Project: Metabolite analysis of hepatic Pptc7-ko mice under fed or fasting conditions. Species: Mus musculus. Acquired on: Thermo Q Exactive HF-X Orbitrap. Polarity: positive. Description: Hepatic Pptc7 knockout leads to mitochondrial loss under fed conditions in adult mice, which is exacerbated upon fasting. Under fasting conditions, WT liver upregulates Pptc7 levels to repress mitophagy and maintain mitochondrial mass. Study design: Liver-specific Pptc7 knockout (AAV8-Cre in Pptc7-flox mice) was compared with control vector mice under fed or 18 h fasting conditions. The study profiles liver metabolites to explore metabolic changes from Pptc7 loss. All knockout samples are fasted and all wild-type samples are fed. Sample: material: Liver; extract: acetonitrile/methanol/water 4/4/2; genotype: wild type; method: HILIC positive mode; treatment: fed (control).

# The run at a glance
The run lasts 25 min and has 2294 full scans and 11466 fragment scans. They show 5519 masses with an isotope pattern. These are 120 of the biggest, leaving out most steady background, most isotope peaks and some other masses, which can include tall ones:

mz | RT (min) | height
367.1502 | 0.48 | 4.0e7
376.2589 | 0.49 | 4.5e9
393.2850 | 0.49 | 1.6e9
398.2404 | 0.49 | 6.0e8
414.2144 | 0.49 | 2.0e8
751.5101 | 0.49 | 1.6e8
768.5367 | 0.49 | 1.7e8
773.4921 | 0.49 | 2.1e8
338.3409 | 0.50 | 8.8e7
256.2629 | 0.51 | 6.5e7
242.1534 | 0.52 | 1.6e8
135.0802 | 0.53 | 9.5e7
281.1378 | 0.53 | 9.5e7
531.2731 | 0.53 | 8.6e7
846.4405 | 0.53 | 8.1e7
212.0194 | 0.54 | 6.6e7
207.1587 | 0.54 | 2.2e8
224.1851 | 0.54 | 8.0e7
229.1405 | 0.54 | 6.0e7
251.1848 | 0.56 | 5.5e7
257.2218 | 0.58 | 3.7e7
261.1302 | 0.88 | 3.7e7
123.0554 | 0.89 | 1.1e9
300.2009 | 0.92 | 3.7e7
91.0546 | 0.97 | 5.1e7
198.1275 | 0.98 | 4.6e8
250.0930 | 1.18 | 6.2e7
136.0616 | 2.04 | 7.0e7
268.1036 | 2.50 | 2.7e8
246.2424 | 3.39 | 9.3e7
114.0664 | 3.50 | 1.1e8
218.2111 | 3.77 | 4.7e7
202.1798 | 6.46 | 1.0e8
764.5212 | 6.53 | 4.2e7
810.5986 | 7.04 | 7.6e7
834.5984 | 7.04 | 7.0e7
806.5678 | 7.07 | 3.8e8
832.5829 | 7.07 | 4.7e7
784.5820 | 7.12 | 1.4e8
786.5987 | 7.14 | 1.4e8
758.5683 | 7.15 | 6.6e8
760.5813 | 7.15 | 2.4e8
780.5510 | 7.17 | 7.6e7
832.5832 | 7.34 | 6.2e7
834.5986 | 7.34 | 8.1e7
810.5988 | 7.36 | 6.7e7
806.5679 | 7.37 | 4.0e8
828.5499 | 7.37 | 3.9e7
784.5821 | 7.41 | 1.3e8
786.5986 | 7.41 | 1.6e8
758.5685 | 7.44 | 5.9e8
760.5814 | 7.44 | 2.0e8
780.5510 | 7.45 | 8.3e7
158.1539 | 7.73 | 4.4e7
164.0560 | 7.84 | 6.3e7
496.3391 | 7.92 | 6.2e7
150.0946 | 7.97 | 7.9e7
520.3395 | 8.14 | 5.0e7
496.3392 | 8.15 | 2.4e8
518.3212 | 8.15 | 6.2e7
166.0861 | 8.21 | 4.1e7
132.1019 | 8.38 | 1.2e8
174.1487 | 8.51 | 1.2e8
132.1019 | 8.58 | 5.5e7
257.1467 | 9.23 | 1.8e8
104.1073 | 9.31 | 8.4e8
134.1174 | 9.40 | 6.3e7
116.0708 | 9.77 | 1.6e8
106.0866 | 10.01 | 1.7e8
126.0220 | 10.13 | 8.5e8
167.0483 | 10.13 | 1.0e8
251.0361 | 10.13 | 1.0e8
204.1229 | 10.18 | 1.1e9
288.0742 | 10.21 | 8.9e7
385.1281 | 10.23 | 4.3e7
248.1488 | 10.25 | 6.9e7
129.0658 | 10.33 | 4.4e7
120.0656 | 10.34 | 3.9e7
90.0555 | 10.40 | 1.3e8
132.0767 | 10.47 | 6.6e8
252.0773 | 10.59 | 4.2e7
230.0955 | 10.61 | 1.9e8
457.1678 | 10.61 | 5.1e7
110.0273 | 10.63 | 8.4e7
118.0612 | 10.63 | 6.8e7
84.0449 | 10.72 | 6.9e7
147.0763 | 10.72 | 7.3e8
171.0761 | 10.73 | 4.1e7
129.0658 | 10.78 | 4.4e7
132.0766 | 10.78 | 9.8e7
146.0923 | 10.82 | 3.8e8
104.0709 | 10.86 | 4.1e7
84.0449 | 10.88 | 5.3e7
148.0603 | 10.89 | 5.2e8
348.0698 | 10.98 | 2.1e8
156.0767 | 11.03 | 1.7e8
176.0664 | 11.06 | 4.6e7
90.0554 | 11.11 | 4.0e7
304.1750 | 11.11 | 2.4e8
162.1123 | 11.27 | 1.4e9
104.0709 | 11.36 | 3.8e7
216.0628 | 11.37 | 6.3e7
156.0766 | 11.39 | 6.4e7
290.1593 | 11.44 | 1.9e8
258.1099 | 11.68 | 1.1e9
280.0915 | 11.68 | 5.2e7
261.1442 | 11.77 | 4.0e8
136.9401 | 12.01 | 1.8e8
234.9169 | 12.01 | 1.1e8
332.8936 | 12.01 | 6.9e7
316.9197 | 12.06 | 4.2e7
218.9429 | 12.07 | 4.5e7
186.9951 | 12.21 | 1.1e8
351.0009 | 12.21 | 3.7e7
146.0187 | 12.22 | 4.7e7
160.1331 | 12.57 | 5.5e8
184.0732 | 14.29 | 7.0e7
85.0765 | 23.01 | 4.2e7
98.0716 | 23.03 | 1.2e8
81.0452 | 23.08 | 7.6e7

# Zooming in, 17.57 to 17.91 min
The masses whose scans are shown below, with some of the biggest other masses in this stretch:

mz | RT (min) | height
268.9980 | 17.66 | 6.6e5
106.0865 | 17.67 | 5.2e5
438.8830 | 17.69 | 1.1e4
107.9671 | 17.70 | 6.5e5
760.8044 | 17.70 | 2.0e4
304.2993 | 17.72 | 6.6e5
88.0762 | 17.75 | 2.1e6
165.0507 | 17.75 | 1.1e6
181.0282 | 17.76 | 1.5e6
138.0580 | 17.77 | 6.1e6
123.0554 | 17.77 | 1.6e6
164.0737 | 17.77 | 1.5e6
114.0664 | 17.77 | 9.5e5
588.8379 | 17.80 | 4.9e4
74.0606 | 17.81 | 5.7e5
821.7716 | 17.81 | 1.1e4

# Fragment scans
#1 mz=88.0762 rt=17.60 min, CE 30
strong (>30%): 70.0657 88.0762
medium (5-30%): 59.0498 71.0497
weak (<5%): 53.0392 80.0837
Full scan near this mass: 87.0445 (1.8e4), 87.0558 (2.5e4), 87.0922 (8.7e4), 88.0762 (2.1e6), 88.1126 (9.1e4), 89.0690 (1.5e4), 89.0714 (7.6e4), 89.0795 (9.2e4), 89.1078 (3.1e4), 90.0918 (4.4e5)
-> Ion C4H10NO+, likely [M+H]+ of C4H9NO; structure open.
Possible structures for C4H9NO [M+H]+ (probability): 0.12 3-aminobut-3-en-2-ol, C=C(N)C(C)O; 0.04 1-aminobut-3-en-1-ol, C=CCC(N)O; 0.04 2-methylazetidin-2-ol, CC1(O)CCN1; 0.80 not listed
Peak assignments: m/z 88.0762 precursor; m/z 71.0497 C4H7O+ loss of NH3; m/z 70.0657 C4H8N+ loss of H2O; m/z 59.0498 C3H7O+ loss of CH3N; m/z 53.0392 C4H5+ loss of H2O + NH3

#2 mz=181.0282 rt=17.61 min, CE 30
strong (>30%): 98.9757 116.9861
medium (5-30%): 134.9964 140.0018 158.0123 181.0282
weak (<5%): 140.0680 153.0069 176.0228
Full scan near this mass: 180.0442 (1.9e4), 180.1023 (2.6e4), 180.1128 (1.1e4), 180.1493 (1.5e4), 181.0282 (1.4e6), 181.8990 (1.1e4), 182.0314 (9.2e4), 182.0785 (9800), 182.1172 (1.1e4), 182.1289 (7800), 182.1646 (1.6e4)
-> Probably not a sample metabolite as such: calcium adduct ion, CaC6H9N2O2+.

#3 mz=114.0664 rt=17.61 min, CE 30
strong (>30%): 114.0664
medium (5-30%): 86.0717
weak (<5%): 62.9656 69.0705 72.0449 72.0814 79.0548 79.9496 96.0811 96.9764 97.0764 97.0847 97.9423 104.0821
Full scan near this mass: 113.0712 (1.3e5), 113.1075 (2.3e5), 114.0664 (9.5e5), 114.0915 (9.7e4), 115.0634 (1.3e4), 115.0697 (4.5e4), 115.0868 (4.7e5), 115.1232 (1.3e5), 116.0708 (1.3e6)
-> [M+H]+ of C4H7N3O; a weak lead is Creatinine, CN1CC(=O)NC1=N or something close to it. Likely class: Carboxylic acids and derivatives.
Possible structures (probability): 0.38 Creatinine, CN1CC(=O)NC1=N as [M+H]+; 0.07 Creatine, CN(CC(=O)O)C(=N)N as [M+H-H2O]+; 0.55 not listed
Peak assignments: m/z 114.0664 precursor; m/z 86.0717 C3H8N3+ loss of CO; m/z 72.0449 C3H6NO+ loss of CH2N2

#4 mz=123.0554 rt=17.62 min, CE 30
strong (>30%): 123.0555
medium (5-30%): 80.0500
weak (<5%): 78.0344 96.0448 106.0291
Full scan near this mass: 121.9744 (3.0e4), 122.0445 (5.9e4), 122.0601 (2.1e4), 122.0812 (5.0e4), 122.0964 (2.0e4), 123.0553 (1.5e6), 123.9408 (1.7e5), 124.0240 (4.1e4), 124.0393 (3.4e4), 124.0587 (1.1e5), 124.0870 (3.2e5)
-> Tentatively Nicotinamide, NC(=O)c1cccnc1 (C6H6N2O, [M+H]+). Likely class: Pyridines and derivatives.
Possible structures for C6H6N2O [M+H]+ (probability): 0.64 Nicotinamide, NC(=O)c1cccnc1; 0.36 not listed
Peak assignments: m/z 123.0555 precursor; m/z 106.0291 C6H4NO+ loss of NH3; m/z 96.0448 C5H6NO+ loss of HCN; m/z 80.0500 C5H6N+ loss of HNCO; m/z 78.0344 C5H4N+ loss of CH3NO

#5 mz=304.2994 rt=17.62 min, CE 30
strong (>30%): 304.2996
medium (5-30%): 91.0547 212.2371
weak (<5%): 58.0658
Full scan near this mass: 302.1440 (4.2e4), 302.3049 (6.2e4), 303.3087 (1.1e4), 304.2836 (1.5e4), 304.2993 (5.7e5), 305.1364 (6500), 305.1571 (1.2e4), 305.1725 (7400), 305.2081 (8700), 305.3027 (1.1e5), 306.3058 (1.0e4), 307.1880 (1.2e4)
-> [M]+ of C21H38N; a weak lead is Benzododecinium, CCCCCCCCCCCC[N+](C)(C)Cc1ccccc1 or something close to it. Likely class: Benzene and substituted derivatives.
Peak assignments: m/z 304.2996 precursor; m/z 212.2371 C14H30N+ loss of C7H8; m/z 91.0547 C7H7+; m/z 58.0658 C3H8N+

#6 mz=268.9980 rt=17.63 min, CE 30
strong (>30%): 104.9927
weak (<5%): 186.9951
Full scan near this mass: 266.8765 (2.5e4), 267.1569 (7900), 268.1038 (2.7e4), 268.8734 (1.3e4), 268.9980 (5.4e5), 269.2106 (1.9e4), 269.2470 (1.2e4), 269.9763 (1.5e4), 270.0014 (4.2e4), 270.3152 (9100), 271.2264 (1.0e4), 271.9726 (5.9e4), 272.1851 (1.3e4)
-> Probably not a sample metabolite as such: salt cluster ion, C6H9O6Na4+.

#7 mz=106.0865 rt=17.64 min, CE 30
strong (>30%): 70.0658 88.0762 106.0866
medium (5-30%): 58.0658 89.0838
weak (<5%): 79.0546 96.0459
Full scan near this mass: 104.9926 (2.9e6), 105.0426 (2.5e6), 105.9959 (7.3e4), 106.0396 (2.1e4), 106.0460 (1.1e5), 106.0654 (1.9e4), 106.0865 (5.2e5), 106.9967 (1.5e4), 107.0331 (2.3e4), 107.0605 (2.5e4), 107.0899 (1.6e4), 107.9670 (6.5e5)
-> Tentatively Diethanolamine, OCCNCCO (C4H11NO2, [M+H]+).
Possible structures for C4H11NO2 [M+H]+ (probability): 0.62 Diethanolamine, OCCNCCO; 0.38 not listed
Peak assignments: m/z 106.0866 precursor; m/z 88.0762 C4H10NO+ loss of H2O; m/z 70.0658 C4H8N+ loss of 2 H2O; m/z 58.0658 C3H8N+ loss of CH4O2

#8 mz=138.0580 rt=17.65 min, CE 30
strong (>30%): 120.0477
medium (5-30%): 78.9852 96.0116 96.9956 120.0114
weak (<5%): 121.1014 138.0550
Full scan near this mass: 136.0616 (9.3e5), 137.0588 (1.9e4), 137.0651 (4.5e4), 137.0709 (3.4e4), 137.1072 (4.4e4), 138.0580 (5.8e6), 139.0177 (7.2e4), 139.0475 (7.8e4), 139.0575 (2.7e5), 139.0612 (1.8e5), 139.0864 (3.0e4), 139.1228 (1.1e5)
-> Losses from the precursor: H2O to 120.0477. Formula candidates: C4H12NO2S+, score 0.83. If right, neutral C4H11NO2S, [M+H]+. Under C4H12NO2S+: peaks explained: 120.0477 C4H10NOS+, 96.0116 CH6NO2S+, 78.9852 CH3O2S+.

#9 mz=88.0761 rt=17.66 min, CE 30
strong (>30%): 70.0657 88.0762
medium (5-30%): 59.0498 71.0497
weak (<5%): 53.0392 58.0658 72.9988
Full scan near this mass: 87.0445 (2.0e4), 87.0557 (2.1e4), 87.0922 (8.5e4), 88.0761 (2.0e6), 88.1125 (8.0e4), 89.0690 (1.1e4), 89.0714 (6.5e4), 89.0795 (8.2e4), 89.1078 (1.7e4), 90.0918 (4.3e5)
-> Ion C4H10NO+, likely [M+H]+ of C4H9NO; structure open.
Possible structures for C4H9NO [M+H]+ (probability): 0.12 3-aminobut-3-en-2-ol, C=C(N)C(C)O; 0.04 1-aminobut-3-en-1-ol, C=CCC(N)O; 0.04 2-methylazetidin-2-ol, CC1(O)CCN1; 0.80 not listed
Peak assignments: m/z 88.0762 precursor; m/z 71.0497 C4H7O+ loss of NH3; m/z 70.0657 C4H8N+ loss of H2O; m/z 59.0498 C3H7O+ loss of CH3N; m/z 58.0658 C3H8N+ loss of CH2O; m/z 53.0392 C4H5+ loss of H2O + NH3

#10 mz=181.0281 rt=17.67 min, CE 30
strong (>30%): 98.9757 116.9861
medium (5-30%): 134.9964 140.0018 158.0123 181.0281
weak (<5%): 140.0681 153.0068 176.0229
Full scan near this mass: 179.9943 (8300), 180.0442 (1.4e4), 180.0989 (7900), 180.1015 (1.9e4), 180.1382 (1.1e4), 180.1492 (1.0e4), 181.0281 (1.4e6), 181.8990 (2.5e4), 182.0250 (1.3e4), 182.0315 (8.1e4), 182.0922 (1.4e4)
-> Probably not a sample metabolite as such: calcium adduct ion, CaC6H9N2O2+.

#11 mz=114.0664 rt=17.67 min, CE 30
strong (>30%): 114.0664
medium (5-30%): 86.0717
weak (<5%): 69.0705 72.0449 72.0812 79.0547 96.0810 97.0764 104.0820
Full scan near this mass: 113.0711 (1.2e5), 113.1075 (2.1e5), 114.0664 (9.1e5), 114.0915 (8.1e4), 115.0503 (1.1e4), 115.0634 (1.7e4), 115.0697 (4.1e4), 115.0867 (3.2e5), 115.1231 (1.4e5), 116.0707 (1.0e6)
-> [M+H]+ of C4H7N3O; a weak lead is Creatinine, CN1CC(=O)NC1=N or something close to it. Likely class: Carboxylic acids and derivatives.
Possible structures (probability): 0.38 Creatinine, CN1CC(=O)NC1=N as [M+H]+; 0.07 Creatine, CN(CC(=O)O)C(=N)N as [M+H-H2O]+; 0.55 not listed
Peak assignments: m/z 114.0664 precursor; m/z 86.0717 C3H8N3+ loss of CO; m/z 72.0449 C3H6NO+ loss of CH2N2

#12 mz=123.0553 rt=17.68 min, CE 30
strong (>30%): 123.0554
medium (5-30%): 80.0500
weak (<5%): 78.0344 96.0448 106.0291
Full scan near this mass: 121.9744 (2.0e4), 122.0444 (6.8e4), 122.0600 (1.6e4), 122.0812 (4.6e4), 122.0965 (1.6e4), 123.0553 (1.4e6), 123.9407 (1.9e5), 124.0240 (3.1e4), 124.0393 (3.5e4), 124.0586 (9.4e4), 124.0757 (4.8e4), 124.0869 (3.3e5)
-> Tentatively Nicotinamide, NC(=O)c1cccnc1 (C6H6N2O, [M+H]+). Likely class: Pyridines and derivatives.
Possible structures for C6H6N2O [M+H]+ (probability): 0.65 Nicotinamide, NC(=O)c1cccnc1; 0.35 not listed
Peak assignments: m/z 123.0554 precursor; m/z 106.0291 C6H4NO+ loss of NH3; m/z 96.0448 C5H6NO+ loss of HCN; m/z 80.0500 C5H6N+ loss of HNCO; m/z 78.0344 C5H4N+ loss of CH3NO

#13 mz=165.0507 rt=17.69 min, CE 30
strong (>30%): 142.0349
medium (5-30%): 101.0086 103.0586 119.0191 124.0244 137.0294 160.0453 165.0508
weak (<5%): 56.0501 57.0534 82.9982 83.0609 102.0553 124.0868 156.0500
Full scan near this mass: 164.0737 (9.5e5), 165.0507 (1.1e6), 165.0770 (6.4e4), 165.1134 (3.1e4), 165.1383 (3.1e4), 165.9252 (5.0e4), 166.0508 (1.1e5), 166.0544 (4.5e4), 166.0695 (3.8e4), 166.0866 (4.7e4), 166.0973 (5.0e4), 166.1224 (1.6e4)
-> Probably not a sample metabolite as such: magnesium adduct ion, MgC6H9N2O2+.

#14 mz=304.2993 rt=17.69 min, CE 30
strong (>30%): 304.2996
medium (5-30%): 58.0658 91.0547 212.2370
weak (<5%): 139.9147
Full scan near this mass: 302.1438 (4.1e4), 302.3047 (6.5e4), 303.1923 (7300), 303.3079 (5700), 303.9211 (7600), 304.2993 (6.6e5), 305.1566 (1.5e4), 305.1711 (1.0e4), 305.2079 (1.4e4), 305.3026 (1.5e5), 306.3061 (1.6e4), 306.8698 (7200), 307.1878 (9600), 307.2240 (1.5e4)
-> [M]+ of C21H38N; a weak lead is Benzododecinium, CCCCCCCCCCCC[N+](C)(C)Cc1ccccc1 or something close to it. Likely class: Benzene and substituted derivatives.
Peak assignments: m/z 304.2996 precursor; m/z 212.2370 C14H30N+ loss of C7H8; m/z 91.0547 C7H7+; m/z 58.0658 C3H8N+

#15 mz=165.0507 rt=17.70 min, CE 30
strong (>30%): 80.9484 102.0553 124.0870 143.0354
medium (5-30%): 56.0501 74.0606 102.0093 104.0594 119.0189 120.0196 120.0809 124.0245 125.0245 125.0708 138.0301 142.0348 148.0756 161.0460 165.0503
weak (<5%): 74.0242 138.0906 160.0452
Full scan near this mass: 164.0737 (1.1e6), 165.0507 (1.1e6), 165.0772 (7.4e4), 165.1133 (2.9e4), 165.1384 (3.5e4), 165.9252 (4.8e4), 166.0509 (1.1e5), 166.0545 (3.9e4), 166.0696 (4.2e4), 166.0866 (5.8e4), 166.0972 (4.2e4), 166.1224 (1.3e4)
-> Probably not a sample metabolite as such: magnesium adduct ion, MgC6H9N2O2+. This scan alone may not settle the call.

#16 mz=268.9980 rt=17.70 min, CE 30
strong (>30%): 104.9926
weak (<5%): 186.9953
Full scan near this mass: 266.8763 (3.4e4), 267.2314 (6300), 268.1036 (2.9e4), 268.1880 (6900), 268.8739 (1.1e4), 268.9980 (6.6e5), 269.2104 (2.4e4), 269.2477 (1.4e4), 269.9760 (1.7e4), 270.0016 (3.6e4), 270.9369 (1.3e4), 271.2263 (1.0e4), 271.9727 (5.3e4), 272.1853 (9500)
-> Probably not a sample metabolite as such: salt cluster ion, C6H9O6Na4+.

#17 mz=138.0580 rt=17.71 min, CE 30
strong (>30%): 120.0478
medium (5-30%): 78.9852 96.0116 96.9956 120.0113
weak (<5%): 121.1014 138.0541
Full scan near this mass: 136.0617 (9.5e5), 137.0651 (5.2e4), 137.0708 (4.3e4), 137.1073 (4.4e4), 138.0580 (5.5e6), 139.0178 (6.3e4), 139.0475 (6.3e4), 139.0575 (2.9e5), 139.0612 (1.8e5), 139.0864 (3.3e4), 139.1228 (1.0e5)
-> Losses from the precursor: H2O to 120.0478, C3H9N to 78.9852. Formula candidates: C4H12NO2S+, score 0.83. If right, neutral C4H11NO2S, [M+H]+. Under C4H12NO2S+: assigned ions: 120.0478 C4H10NOS+, 96.0116 CH6NO2S+, 78.9852 CH3O2S+.

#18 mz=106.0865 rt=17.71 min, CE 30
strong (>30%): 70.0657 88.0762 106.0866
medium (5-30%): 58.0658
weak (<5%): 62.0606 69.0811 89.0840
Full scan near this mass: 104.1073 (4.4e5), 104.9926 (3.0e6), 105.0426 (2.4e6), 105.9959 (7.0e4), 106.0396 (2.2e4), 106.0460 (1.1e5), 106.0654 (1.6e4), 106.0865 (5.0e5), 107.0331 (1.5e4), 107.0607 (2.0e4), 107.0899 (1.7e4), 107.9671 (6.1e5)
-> Tentatively Diethanolamine, OCCNCCO (C4H11NO2, [M+H]+).
Possible structures for C4H11NO2 [M+H]+ (probability): 0.62 Diethanolamine, OCCNCCO; 0.38 not listed
Peak assignments: m/z 106.0866 precursor; m/z 88.0762 C4H10NO+ loss of H2O; m/z 70.0657 C4H8N+ loss of 2 H2O; m/z 58.0658 C3H8N+ loss of CH4O2

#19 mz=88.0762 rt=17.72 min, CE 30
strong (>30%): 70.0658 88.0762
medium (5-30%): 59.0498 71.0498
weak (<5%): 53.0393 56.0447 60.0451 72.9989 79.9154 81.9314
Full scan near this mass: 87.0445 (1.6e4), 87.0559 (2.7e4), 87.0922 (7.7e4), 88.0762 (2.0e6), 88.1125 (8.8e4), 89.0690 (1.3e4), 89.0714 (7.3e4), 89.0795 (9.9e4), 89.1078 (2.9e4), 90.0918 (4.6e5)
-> Ion C4H10NO+, likely [M+H]+ of C4H9NO; structure open.
Possible structures for C4H9NO [M+H]+ (probability): 0.12 3-aminobut-3-en-2-ol, C=C(N)C(C)O; 0.04 1-aminobut-3-en-1-ol, C=CCC(N)O; 0.04 2-methylazetidin-2-ol, CC1(O)CCN1; 0.80 not listed
Peak assignments: m/z 88.0762 precursor; m/z 71.0498 C4H7O+ loss of NH3; m/z 70.0658 C4H8N+ loss of H2O; m/z 59.0498 C3H7O+ loss of CH3N; m/z 53.0393 C4H5+ loss of H2O + NH3

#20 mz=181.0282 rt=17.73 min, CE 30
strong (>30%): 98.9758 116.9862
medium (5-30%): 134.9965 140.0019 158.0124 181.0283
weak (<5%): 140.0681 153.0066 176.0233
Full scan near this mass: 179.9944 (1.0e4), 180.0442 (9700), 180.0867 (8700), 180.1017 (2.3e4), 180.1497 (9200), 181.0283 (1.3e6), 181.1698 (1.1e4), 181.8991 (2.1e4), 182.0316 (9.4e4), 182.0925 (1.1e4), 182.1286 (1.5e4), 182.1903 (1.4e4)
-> Probably not a sample metabolite as such: calcium adduct ion, CaC6H9N2O2+.

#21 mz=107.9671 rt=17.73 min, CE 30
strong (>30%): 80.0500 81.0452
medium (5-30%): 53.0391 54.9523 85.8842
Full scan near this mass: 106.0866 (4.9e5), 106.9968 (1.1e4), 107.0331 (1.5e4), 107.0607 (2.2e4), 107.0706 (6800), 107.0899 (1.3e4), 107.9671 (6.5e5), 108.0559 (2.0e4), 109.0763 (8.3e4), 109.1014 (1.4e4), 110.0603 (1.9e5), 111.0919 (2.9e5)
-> Unassigned.

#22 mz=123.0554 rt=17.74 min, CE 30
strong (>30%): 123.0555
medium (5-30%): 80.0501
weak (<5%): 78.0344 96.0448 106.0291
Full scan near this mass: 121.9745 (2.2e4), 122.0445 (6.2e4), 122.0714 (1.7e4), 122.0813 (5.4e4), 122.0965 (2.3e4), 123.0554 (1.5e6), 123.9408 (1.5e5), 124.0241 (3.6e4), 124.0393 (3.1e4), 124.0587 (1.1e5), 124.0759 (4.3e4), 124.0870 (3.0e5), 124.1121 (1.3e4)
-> Tentatively Nicotinamide, NC(=O)c1cccnc1 (C6H6N2O, [M+H]+). Likely class: Pyridines and derivatives.
Possible structures for C6H6N2O [M+H]+ (probability): 0.64 Nicotinamide, NC(=O)c1cccnc1; 0.36 not listed
Peak assignments: m/z 123.0555 precursor; m/z 106.0291 C6H4NO+ loss of NH3; m/z 96.0448 C5H6NO+ loss of HCN; m/z 80.0501 C5H6N+ loss of HNCO

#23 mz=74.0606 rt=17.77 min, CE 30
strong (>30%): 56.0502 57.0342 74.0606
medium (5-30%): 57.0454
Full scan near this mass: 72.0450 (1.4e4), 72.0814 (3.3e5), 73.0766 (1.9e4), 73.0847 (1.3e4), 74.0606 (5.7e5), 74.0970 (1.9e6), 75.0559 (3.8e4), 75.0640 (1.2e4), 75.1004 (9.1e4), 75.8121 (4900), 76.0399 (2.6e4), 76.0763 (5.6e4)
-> Ion formula probably C3H8NO+. The spectrum may be mixed.
Possible structures for C3H7NO [M+H]+ (probability): 0.09 2-aminoprop-2-en-1-ol, C=C(N)CO; 0.08 N-Methylacetamide, CNC(C)=O; 0.07 Propanamide, CCC(N)=O; 0.06 Aminoacetone, CC(=O)CN; 0.06 3-aminoprop-2-en-1-ol, NC=CCO; 0.64 not listed
Peak assignments: m/z 74.0606 precursor; m/z 57.0342 C3H5O+ loss of NH3; m/z 56.0502 C3H6N+ loss of H2O

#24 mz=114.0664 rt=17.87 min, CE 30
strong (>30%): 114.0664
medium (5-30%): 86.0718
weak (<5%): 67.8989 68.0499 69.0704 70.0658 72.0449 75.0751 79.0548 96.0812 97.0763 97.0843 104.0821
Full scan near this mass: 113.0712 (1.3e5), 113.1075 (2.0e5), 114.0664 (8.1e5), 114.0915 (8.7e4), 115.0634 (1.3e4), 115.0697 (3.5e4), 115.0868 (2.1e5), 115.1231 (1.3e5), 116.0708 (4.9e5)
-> [M+H]+ of C4H7N3O; a weak lead is Creatinine, CN1CC(=O)NC1=N or something close to it. Likely class: Carboxylic acids and derivatives.
Possible structures (probability): 0.38 Creatinine, CN1CC(=O)NC1=N as [M+H]+; 0.07 Creatine, CN(CC(=O)O)C(=N)N as [M+H-H2O]+; 0.55 not listed
Peak assignments: m/z 114.0664 precursor; m/z 86.0718 C3H8N3+ loss of CO; m/z 72.0449 C3H6NO+ loss of CH2N2

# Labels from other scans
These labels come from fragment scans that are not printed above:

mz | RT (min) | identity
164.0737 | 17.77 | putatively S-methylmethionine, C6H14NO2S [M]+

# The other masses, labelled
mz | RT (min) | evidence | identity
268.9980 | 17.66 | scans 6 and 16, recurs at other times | probably a salt cluster ion (perhaps background, or a peak's tail)
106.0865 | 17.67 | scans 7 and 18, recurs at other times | tentatively Diethanolamine, C4H11NO2 [M+H]+, usually a lab contaminant (perhaps background, or a peak's tail)
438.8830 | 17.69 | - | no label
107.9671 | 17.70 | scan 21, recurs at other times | no label (perhaps background, or a peak's tail)
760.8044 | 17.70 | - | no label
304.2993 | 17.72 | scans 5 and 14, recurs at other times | tentatively Benzododecinium or an isomer, C21H38N [M]+, usually a lab contaminant (perhaps background, or a peak's tail)
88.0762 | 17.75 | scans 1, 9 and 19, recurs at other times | probably C4H9NO [M+H]+ (perhaps background, or a peak's tail)
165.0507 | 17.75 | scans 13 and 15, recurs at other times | probably a magnesium adduct ion (perhaps background, or a peak's tail)
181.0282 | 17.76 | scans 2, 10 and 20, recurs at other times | probably a calcium adduct ion (perhaps background, or a peak's tail)
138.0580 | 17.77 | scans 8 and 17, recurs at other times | no label (perhaps background, or a peak's tail)
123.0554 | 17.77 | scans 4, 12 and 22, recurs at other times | tentatively Nicotinamide, C6H6N2O [M+H]+ (perhaps background, or a peak's tail)
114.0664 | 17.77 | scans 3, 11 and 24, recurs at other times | tentatively Creatinine or an isomer, C4H7N3O [M+H]+ (perhaps background, or a peak's tail)
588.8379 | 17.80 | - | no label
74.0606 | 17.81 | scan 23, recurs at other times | tentatively C3H8NO+ (the spectrum may be mixed) (perhaps background, or a peak's tail)
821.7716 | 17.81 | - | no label